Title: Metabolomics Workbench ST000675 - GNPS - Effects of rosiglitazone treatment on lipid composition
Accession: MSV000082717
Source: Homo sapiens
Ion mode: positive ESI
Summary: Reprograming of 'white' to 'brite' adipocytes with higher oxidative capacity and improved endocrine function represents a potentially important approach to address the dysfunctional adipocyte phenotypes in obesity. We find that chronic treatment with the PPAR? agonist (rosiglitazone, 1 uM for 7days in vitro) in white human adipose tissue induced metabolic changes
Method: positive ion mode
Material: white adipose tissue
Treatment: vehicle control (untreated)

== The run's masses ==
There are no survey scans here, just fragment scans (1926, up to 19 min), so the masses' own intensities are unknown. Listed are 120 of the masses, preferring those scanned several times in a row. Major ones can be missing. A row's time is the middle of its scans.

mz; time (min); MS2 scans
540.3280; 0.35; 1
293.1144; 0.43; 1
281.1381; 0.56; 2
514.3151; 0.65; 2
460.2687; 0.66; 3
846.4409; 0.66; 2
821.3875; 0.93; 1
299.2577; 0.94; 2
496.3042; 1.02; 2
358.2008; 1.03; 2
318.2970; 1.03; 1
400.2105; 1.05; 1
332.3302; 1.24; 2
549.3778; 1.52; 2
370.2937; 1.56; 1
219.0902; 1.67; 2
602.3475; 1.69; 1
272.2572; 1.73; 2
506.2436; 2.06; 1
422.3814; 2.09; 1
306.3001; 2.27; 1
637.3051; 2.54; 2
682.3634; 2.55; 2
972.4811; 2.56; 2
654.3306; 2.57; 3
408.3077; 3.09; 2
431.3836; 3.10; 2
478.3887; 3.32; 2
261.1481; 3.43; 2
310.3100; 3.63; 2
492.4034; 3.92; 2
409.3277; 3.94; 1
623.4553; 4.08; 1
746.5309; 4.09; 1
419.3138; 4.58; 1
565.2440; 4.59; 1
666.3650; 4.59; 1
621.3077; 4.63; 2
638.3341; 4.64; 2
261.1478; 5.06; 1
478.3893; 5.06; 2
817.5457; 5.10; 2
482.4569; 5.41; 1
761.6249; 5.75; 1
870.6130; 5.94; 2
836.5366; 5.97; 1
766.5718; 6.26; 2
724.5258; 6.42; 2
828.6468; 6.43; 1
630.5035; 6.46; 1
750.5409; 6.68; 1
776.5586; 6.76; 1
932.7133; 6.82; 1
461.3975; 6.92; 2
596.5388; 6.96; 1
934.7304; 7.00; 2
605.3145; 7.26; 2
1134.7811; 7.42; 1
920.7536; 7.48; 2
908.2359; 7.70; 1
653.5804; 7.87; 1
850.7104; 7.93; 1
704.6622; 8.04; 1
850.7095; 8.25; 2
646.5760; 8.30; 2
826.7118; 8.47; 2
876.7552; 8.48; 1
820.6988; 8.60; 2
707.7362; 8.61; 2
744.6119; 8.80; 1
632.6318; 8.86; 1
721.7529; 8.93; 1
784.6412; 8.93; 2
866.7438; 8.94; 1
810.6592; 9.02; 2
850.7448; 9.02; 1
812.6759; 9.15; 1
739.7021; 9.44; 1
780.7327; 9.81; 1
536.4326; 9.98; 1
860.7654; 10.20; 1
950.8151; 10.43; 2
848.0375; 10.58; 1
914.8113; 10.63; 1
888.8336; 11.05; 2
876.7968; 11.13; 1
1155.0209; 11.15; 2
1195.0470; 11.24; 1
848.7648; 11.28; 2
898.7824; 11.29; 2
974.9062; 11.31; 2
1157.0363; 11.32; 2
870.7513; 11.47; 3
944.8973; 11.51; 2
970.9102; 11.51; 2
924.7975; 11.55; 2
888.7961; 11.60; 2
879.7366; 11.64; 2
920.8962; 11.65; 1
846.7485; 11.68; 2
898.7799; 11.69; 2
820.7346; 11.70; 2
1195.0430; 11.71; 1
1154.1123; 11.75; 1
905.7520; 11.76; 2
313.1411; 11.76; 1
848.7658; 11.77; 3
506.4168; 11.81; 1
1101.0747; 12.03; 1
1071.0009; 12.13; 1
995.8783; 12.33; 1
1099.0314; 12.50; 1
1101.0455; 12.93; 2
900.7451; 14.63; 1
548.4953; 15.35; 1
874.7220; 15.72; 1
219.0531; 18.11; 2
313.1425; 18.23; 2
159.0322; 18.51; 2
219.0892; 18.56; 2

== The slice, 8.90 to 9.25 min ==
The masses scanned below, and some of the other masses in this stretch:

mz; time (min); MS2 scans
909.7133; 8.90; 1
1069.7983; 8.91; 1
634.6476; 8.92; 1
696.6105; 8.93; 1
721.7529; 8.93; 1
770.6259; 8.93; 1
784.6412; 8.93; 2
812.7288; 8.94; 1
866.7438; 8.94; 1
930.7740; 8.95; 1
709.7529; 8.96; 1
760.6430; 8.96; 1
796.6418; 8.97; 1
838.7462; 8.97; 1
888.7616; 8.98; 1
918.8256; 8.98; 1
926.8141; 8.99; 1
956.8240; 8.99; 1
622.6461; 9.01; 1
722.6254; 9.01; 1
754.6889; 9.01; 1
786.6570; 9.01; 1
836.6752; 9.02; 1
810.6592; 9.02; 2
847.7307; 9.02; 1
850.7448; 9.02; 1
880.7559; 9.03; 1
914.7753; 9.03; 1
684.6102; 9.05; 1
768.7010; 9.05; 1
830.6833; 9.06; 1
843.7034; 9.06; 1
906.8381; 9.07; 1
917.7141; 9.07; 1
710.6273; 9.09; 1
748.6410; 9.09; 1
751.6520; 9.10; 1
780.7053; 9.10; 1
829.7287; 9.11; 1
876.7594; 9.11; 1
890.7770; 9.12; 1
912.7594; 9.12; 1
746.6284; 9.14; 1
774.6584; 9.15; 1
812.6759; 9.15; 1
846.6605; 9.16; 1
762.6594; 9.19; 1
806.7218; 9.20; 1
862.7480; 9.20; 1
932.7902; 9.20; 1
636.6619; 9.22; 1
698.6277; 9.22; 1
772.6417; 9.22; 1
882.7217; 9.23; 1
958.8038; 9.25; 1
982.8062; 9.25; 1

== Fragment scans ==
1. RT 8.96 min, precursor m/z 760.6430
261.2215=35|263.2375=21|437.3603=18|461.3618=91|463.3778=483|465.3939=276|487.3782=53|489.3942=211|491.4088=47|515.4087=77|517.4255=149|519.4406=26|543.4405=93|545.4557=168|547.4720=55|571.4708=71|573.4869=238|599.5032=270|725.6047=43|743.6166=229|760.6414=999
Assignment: Level 3: TG 44:4 | C47H82O6 | [M+NH4]+.
Fragment ions:
261.2215: C18H29O+
263.2375: C18H31O+
461.3618: C29H49O4+
463.3778: C29H51O4+
465.3939: C29H53O4+
487.3782: C31H51O4+
489.3942: C31H53O4+
491.4088: C31H55O4+
515.4087: C33H55O4+
517.4255: C33H57O4+
519.4406: C33H59O4+
543.4405: C35H59O4+
545.4557: C35H61O4+
547.4720: C35H63O4+
571.4708: C37H63O4+ (loss of C10H23NO2)
573.4869: C37H65O4+ (loss of C10H21NO2)
599.5032: C39H67O4+ (loss of C8H19NO2)
725.6047: C47H81O5+ (loss of H2O + NH3)
743.6166: C47H83O6+ (loss of NH3)
760.6414: C47H86NO6+ (precursor)

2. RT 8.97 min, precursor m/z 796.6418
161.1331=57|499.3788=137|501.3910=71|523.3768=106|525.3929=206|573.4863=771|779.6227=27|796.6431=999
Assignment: Best ion formula, uncertain: C50H86NO6+.
Fragment ions:
161.1331: C12H17+
499.3788: C32H51O4+
501.3910: C32H53O4+
523.3768: C34H51O4+
525.3929: C34H53O4+
573.4863: C37H65O4+
796.6431: C50H86NO6+ (precursor)

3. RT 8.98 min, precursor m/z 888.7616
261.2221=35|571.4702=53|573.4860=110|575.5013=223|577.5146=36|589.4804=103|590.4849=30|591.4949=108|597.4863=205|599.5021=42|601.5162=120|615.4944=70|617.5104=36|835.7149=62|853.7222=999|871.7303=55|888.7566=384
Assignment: Likely formula C55H98O7 ([M+NH4]+, ion C55H102NO7+). Class: Glycerolipids.
Fragment ions:
571.4702: C37H63O4+
573.4860: C37H65O4+
575.5013: C37H67O4+
589.4804: C37H65O5+
591.4949: C37H67O5+
599.5021: C39H67O4+
601.5162: C39H69O4+
615.4944: C39H67O5+
835.7149: C55H95O5+ (loss of 2 H2O + NH3)
853.7222: C55H97O6+ (loss of H2O + NH3)
888.7566: C55H102NO7+ (precursor)

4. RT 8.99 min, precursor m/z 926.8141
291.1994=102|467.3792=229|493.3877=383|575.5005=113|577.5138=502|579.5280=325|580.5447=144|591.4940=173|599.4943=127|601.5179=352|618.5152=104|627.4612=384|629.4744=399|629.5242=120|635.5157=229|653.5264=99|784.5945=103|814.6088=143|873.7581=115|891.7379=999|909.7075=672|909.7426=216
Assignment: The ion is C59H108NO6+.

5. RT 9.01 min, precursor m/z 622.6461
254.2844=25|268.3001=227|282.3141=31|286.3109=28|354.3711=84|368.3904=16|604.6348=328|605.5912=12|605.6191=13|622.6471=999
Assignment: Likely formula C41H83NO2 ([M+H]+, ion C41H84NO2+). Class: Fatty Acyls.
Chance of each structure for C41H83NO2 [M+H]+:
CCCCCCCCCCCCCCCCCCCCCCC(=O)NC(C)C(O)CCCCCCCCCCCCCCC (in silico): 19%
something else: 81%
Fragment ions:
254.2844: C17H36N+
268.3001: C18H38N+
282.3141: C19H40N+
286.3109: C18H40NO+
354.3711: C23H48NO+
368.3904: C24H50NO+
604.6348: C41H82NO+ (loss of H2O)
605.6191: C41H81O2+ (loss of NH3)
622.6471: C41H84NO2+ (precursor)

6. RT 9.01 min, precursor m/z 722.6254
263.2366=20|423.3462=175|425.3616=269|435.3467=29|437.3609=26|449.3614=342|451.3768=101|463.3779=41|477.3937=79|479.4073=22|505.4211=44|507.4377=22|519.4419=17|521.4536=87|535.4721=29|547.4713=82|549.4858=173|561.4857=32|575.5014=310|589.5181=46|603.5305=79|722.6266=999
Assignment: triacylglycerol; TG 41:2; C44H80O6; [M+NH4]+. Only the total of carbons and double bonds is known.
Fragment ions:
263.2366: C18H31O+
423.3462: C26H47O4+
425.3616: C26H49O4+
435.3467: C27H47O4+
437.3609: C27H49O4+
449.3614: C28H49O4+
451.3768: C28H51O4+
463.3779: C29H51O4+
477.3937: C30H53O4+
479.4073: C30H55O4+
507.4377: C32H59O4+
519.4419: C33H59O4+
521.4536: C33H61O4+
535.4721: C34H63O4+ (loss of C10H21NO2)
547.4713: C35H63O4+ (loss of C9H21NO2)
549.4858: C35H65O4+ (loss of C9H19NO2)
561.4857: C36H65O4+ (loss of C8H19NO2)
575.5014: C37H67O4+ (loss of C7H17NO2)
589.5181: C38H69O4+ (loss of C6H15NO2)
603.5305: C39H71O4+ (loss of C5H13NO2)
722.6266: C44H84NO6+ (precursor)

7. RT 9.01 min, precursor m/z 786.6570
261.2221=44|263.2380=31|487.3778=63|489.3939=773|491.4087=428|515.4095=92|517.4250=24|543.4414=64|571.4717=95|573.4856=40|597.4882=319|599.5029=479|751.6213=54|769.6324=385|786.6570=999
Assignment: Level 3: TG 46:5 | C49H84O6 | [M+NH4]+. Sum composition; the individual chains are not resolved.
Fragment ions:
261.2221: C18H29O+
487.3778: C31H51O4+
489.3939: C31H53O4+
491.4087: C31H55O4+
515.4095: C33H55O4+
543.4414: C35H59O4+
571.4717: C37H63O4+
573.4856: C37H65O4+
597.4882: C39H65O4+ (loss of C10H23NO2)
599.5029: C39H67O4+ (loss of C10H21NO2)
751.6213: C49H83O5+ (loss of H2O + NH3)
769.6324: C49H85O6+ (loss of NH3)
786.6570: C49H88NO6+ (precursor)

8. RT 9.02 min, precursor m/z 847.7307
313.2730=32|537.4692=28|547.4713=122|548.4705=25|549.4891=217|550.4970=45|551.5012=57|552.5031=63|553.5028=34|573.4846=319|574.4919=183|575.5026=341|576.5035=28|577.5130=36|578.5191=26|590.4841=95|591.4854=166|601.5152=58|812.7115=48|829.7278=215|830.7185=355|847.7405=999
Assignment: The ion is C53H99O7+. Class: Glycerolipids.
Fragment ions:
313.2730: C19H37O3+
547.4713: C35H63O4+
549.4891: C35H65O4+
551.5012: C35H67O4+
573.4846: C37H65O4+
574.4919: C37H66O4+•
575.5026: C37H67O4+
601.5152: C39H69O4+
829.7278: C53H97O6+ (loss of H2O)
847.7405: C53H99O7+ (precursor)

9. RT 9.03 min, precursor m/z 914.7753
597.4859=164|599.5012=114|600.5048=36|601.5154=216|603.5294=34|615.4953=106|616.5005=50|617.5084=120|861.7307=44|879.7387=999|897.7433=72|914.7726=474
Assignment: Likely formula C57H100O7 ([M+NH4]+, ion C57H104NO7+). Class: Glycerolipids.
Fragment ions:
597.4859: C39H65O4+
599.5012: C39H67O4+
601.5154: C39H69O4+
615.4953: C39H67O5+
861.7307: C57H97O5+ (loss of 2 H2O + NH3)
879.7387: C57H99O6+ (loss of H2O + NH3)
914.7726: C57H104NO7+ (precursor)

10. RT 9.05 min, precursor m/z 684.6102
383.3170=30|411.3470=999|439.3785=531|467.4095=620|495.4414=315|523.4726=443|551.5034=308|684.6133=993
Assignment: triacylglycerol; TG 38:0; C41H78O6; [M+NH4]+. Sum composition; the individual chains are not resolved.
Fragment ions:
411.3470: C25H47O4+
439.3785: C27H51O4+
467.4095: C29H55O4+
495.4414: C31H59O4+ (loss of C10H23NO2)
523.4726: C33H63O4+ (loss of C8H19NO2)
551.5034: C35H67O4+ (loss of C6H15NO2)
684.6133: C41H82NO6+ (precursor)

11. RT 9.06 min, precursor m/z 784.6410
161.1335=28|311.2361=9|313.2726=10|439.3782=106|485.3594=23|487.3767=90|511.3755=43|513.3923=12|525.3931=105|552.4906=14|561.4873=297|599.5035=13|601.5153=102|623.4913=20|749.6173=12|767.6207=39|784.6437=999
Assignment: [M+NH4]+ of TG 46:6, C49H82O6 (rule-based lipid annotation). Only the total of carbons and double bonds is known.
Fragment ions:
161.1335: C12H17+
439.3782: C27H51O4+
485.3594: C31H49O4+
487.3767: C31H51O4+
511.3755: C33H51O4+
513.3923: C33H53O4+
525.3931: C34H53O4+
561.4873: C36H65O4+
599.5035: C39H67O4+ (loss of C10H19NO2)
601.5153: C39H69O4+ (loss of C10H17NO2)
767.6207: C49H83O6+ (loss of NH3)
784.6437: C49H86NO6+ (precursor)

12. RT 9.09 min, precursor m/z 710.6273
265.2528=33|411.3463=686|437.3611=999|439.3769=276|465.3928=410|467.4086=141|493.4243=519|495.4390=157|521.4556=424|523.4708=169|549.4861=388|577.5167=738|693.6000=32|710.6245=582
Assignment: Level 3: TG 40:1 | C43H80O6 | [M+NH4]+.
Fragment ions:
411.3463: C25H47O4+
437.3611: C27H49O4+
439.3769: C27H51O4+
465.3928: C29H53O4+
467.4086: C29H55O4+
493.4243: C31H57O4+
495.4390: C31H59O4+
521.4556: C33H61O4+ (loss of C10H23NO2)
523.4708: C33H63O4+ (loss of C10H21NO2)
549.4861: C35H65O4+ (loss of C8H19NO2)
577.5167: C37H69O4+ (loss of C6H15NO2)
710.6245: C43H84NO6+ (precursor)

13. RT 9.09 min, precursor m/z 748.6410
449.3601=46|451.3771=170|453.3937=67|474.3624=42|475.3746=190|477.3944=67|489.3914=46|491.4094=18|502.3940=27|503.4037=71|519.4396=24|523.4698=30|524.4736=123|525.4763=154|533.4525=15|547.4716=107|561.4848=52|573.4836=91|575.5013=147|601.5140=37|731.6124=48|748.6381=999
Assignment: The ion is best explained as C46H86NO6+.
Fragment ions:
449.3601: C28H49O4+
451.3771: C28H51O4+
453.3937: C28H53O4+
475.3746: C30H51O4+
477.3944: C30H53O4+
489.3914: C31H53O4+
491.4094: C31H55O4+
519.4396: C33H59O4+
523.4698: C33H63O4+
533.4525: C34H61O4+
547.4716: C35H63O4+
561.4848: C36H65O4+ (loss of C10H21NO2)
573.4836: C37H65O4+ (loss of C9H21NO2)
575.5013: C37H67O4+ (loss of C9H19NO2)
748.6381: C46H86NO6+ (precursor)

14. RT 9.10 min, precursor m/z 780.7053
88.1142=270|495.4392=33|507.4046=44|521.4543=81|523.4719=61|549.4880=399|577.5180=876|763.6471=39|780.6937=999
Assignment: Likely formula C48H90O6 ([M+NH4]+, ion C48H94NO6+). Class: Glycerolipids.
Fragment ions:
521.4543: C33H61O4+
523.4719: C33H63O4+
549.4880: C35H65O4+
577.5180: C37H69O4+

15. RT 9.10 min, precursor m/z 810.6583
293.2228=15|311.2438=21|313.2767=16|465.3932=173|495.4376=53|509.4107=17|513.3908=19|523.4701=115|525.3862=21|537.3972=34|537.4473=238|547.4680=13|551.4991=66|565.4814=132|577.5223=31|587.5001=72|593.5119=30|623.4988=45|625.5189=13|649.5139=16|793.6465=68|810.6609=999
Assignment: Level 3: TG 48:7 | C51H84O6 | [M+NH4]+. Only the total of carbons and double bonds is known.
Fragment ions:
465.3932: C29H53O4+
495.4376: C31H59O4+
513.3908: C33H53O4+
523.4701: C33H63O4+
537.3972: C35H53O4+
565.4814: C35H65O5+
587.5001: C38H67O4+
593.5119: C37H69O5+
623.4988: C41H67O4+ (loss of C10H21NO2)
625.5189: C41H69O4+ (loss of C10H19NO2)
810.6609: C51H88NO6+ (precursor)

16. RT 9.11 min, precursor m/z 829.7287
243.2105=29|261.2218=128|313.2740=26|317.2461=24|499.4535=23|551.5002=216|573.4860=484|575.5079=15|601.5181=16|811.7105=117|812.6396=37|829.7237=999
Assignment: Likely formula C53H96O6 ([M+H]+, ion C53H97O6+). Class: Glycerolipids.
Fragment ions:
243.2105: C18H27+
261.2218: C18H29O+
313.2740: C19H37O3+
317.2461: C21H33O2+
499.4535: C34H59O2+
551.5002: C35H67O4+
573.4860: C37H65O4+
829.7237: C53H97O6+ (precursor)

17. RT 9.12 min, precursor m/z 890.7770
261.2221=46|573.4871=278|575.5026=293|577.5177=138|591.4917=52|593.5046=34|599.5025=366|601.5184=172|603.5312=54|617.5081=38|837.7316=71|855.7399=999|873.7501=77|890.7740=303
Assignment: Likely formula C55H100O7 ([M+NH4]+, ion C55H104NO7+). Class: Glycerolipids.
Fragment ions:
261.2221: C18H29O+
573.4871: C37H65O4+
575.5026: C37H67O4+
577.5177: C37H69O4+
601.5184: C39H69O4+
603.5312: C39H71O4+
837.7316: C55H97O5+ (loss of 2 H2O + NH3)
855.7399: C55H99O6+ (loss of H2O + NH3)
873.7501: C55H101O7+ (loss of NH3)
890.7740: C55H104NO7+ (precursor)

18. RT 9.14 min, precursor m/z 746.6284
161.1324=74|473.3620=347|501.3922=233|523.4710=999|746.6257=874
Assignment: Likely formula C46H80O6 ([M+NH4]+, ion C46H84NO6+). Class: Glycerolipids.
Chance of each structure for C46H80O6 [M+NH4]+:
CCCCCCCCCCCCCCCC(=O)OCC(COC(=O)CCCCCCCCCCCCC)OC(=O)C(C)c1ccc(CC(C)C)cc1 (in silico): 15%
CCCCCCCCCCCCCCCC(=O)OCC(COC(=O)C(C)c1ccc(CC(C)C)cc1)OC(=O)CCCCCCCCCCCCC (in silico): 4%
something else: 81%
Fragment ions:
161.1324: C12H17+
473.3620: C30H49O4+
501.3922: C32H53O4+
523.4710: C33H63O4+
746.6257: C46H84NO6+ (precursor)

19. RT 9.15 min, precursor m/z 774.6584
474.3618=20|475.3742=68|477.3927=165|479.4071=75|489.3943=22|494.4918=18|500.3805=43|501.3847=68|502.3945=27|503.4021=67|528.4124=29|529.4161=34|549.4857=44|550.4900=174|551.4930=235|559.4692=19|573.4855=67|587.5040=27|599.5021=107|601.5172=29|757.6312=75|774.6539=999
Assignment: The ion is best explained as C48H88NO6+.
Fragment ions:
477.3927: C30H53O4+
479.4071: C30H55O4+
489.3943: C31H53O4+
494.4918: C32H64NO2+
501.3847: C31H51NO4+•
529.4161: C33H55NO4+•
549.4857: C35H65O4+
559.4692: C36H63O4+
573.4855: C37H65O4+
587.5040: C38H67O4+ (loss of C10H21NO2)
599.5021: C39H67O4+ (loss of C9H21NO2)
601.5172: C39H69O4+ (loss of C9H19NO2)
757.6312: C48H85O6+ (loss of NH3)
774.6539: C48H88NO6+ (precursor)

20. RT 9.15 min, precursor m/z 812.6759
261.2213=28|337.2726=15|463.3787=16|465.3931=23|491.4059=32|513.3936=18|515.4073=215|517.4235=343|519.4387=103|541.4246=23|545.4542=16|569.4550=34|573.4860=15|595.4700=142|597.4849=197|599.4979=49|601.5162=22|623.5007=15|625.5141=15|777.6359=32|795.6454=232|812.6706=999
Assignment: triacylglycerol; TG 48:6; C51H86O6; [M+NH4]+.
Fragment ions:
261.2213: C18H29O+
337.2726: C21H37O3+
463.3787: C29H51O4+
465.3931: C29H53O4+
491.4059: C31H55O4+
513.3936: C33H53O4+
515.4073: C33H55O4+
517.4235: C33H57O4+
519.4387: C33H59O4+
541.4246: C35H57O4+
545.4542: C35H61O4+
569.4550: C37H61O4+
573.4860: C37H65O4+
595.4700: C39H63O4+
597.4849: C39H65O4+
601.5162: C39H69O4+
623.5007: C41H67O4+ (loss of C10H23NO2)
777.6359: C51H85O5+ (loss of H2O + NH3)
795.6454: C51H87O6+ (loss of NH3)
812.6706: C51H90NO6+ (precursor)

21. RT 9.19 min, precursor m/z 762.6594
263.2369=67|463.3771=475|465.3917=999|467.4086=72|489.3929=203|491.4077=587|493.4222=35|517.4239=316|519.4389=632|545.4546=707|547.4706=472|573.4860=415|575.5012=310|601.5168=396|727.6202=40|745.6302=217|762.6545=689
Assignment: triacylglycerol; TG 44:3; C47H84O6; [M+NH4]+.
Fragment ions:
263.2369: C18H31O+
463.3771: C29H51O4+
465.3917: C29H53O4+
467.4086: C29H55O4+
489.3929: C31H53O4+
491.4077: C31H55O4+
517.4239: C33H57O4+
519.4389: C33H59O4+
545.4546: C35H61O4+
547.4706: C35H63O4+
573.4860: C37H65O4+ (loss of C10H23NO2)
575.5012: C37H67O4+ (loss of C10H21NO2)
601.5168: C39H69O4+ (loss of C8H19NO2)
727.6202: C47H83O5+ (loss of H2O + NH3)
745.6302: C47H85O6+ (loss of NH3)
762.6545: C47H88NO6+ (precursor)

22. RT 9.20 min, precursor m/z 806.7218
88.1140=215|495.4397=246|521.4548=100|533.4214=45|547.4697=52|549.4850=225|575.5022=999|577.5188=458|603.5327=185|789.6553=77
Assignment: The ion is C50H96NO6+. Class: Glycerolipids.
Fragment ions:
495.4397: C31H59O4+
521.4548: C33H61O4+
547.4697: C35H63O4+
549.4850: C35H65O4+
575.5022: C37H67O4+
577.5188: C37H69O4+
603.5327: C39H71O4+

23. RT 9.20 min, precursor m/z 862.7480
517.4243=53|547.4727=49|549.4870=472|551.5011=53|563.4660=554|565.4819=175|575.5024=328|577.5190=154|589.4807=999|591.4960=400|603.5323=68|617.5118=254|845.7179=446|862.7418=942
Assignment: Tentative: TG 50:3;O (C53H96O7, [M+NH4]+). Sum composition; the individual chains are not resolved.
Fragment ions:
549.4870: C35H65O4+
551.5011: C35H67O4+
563.4660: C35H63O5+
565.4819: C35H65O5+
575.5024: C37H67O4+
589.4807: C37H65O5+
862.7418: C53H100NO7+ (precursor)

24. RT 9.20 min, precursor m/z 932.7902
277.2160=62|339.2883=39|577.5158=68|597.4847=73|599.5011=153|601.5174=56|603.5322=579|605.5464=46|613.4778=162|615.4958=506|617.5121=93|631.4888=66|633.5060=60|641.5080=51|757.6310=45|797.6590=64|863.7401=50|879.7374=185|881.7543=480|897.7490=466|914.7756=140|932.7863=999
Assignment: The ion is C57H106NO8+. Class: Glycerolipids.
Fragment ions:
277.2160: C18H29O2+
339.2883: C21H39O3+
577.5158: C37H69O4+
599.5011: C39H67O4+
601.5174: C39H69O4+
603.5322: C39H71O4+
605.5464: C39H73O4+
615.4958: C39H67O5+
617.5121: C39H69O5+
631.4888: C39H67O6+
633.5060: C39H69O6+
757.6310: C48H85O6+ (loss of C9H21NO2)
863.7401: C53H99O8+ (loss of C4H7N)
879.7374: C57H99O6+ (loss of 2 H2O + NH3)
897.7490: C57H101O7+ (loss of H2O + NH3)
914.7756: C57H104NO7+ (loss of H2O)
932.7863: C57H106NO8+ (precursor)

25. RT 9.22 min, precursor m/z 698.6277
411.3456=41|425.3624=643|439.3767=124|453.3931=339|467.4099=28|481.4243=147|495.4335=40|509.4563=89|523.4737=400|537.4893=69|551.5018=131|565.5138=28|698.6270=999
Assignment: Level 3: TG 39:0 | C42H80O6 | [M+NH4]+. Sum composition; the individual chains are not resolved.
Fragment ions:
411.3456: C25H47O4+
425.3624: C26H49O4+
439.3767: C27H51O4+
453.3931: C28H53O4+
467.4099: C29H55O4+
481.4243: C30H57O4+
509.4563: C32H61O4+ (loss of C10H23NO2)
523.4737: C33H63O4+ (loss of C9H21NO2)
537.4893: C34H65O4+ (loss of C8H19NO2)
551.5018: C35H67O4+ (loss of C7H17NO2)
698.6270: C42H84NO6+ (precursor)

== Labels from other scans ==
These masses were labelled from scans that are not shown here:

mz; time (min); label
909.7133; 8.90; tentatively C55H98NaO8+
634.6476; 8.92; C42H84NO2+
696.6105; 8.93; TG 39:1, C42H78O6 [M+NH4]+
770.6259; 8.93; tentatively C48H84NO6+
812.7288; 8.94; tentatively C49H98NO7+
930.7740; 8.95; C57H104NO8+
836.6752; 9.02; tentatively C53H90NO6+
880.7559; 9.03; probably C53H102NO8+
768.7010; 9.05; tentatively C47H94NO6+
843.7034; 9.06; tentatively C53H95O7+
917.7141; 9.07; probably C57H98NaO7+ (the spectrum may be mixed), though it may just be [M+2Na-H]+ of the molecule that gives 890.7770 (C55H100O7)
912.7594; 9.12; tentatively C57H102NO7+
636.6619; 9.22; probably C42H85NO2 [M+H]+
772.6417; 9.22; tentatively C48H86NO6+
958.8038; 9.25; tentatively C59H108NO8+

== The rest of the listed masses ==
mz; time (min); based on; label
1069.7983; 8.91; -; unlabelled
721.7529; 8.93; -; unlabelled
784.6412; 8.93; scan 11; TG 46:6, C49H82O6 [M+NH4]+
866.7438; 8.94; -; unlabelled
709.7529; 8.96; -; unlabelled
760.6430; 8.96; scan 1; TG 44:4, C47H82O6 [M+NH4]+
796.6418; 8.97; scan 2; tentatively C50H86NO6+
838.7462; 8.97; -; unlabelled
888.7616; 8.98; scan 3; probably C55H98O7 [M+NH4]+
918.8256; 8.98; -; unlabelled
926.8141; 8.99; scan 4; probably C59H108NO6+
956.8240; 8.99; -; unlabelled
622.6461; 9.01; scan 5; probably C41H83NO2 [M+H]+
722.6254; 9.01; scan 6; TG 41:2, C44H80O6 [M+NH4]+
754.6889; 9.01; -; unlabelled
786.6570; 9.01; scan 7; TG 46:5, C49H84O6 [M+NH4]+
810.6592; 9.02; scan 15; TG 48:7, C51H84O6 [M+NH4]+
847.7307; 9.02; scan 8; C53H99O7+
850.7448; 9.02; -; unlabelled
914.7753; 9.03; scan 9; probably C57H100O7 [M+NH4]+
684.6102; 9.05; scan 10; TG 38:0, C41H78O6 [M+NH4]+
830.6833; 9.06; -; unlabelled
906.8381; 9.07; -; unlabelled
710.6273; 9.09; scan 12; TG 40:1, C43H80O6 [M+NH4]+
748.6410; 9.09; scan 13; C46H86NO6+
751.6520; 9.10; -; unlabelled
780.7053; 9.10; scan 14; probably C48H90O6 [M+NH4]+
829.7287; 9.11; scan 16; probably C53H96O6 [M+H]+
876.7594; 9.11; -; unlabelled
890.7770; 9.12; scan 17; probably C55H100O7 [M+NH4]+
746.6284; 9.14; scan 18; probably C46H80O6 [M+NH4]+
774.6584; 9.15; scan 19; C48H88NO6+
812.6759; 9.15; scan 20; TG 48:6, C51H86O6 [M+NH4]+
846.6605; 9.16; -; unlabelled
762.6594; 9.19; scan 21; TG 44:3, C47H84O6 [M+NH4]+
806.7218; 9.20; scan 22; C50H96NO6+
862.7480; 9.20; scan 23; tentatively TG 50:3;O or an isomer, C53H96O7 [M+NH4]+
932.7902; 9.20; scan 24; C57H106NO8+
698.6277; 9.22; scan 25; TG 39:0, C42H80O6 [M+NH4]+
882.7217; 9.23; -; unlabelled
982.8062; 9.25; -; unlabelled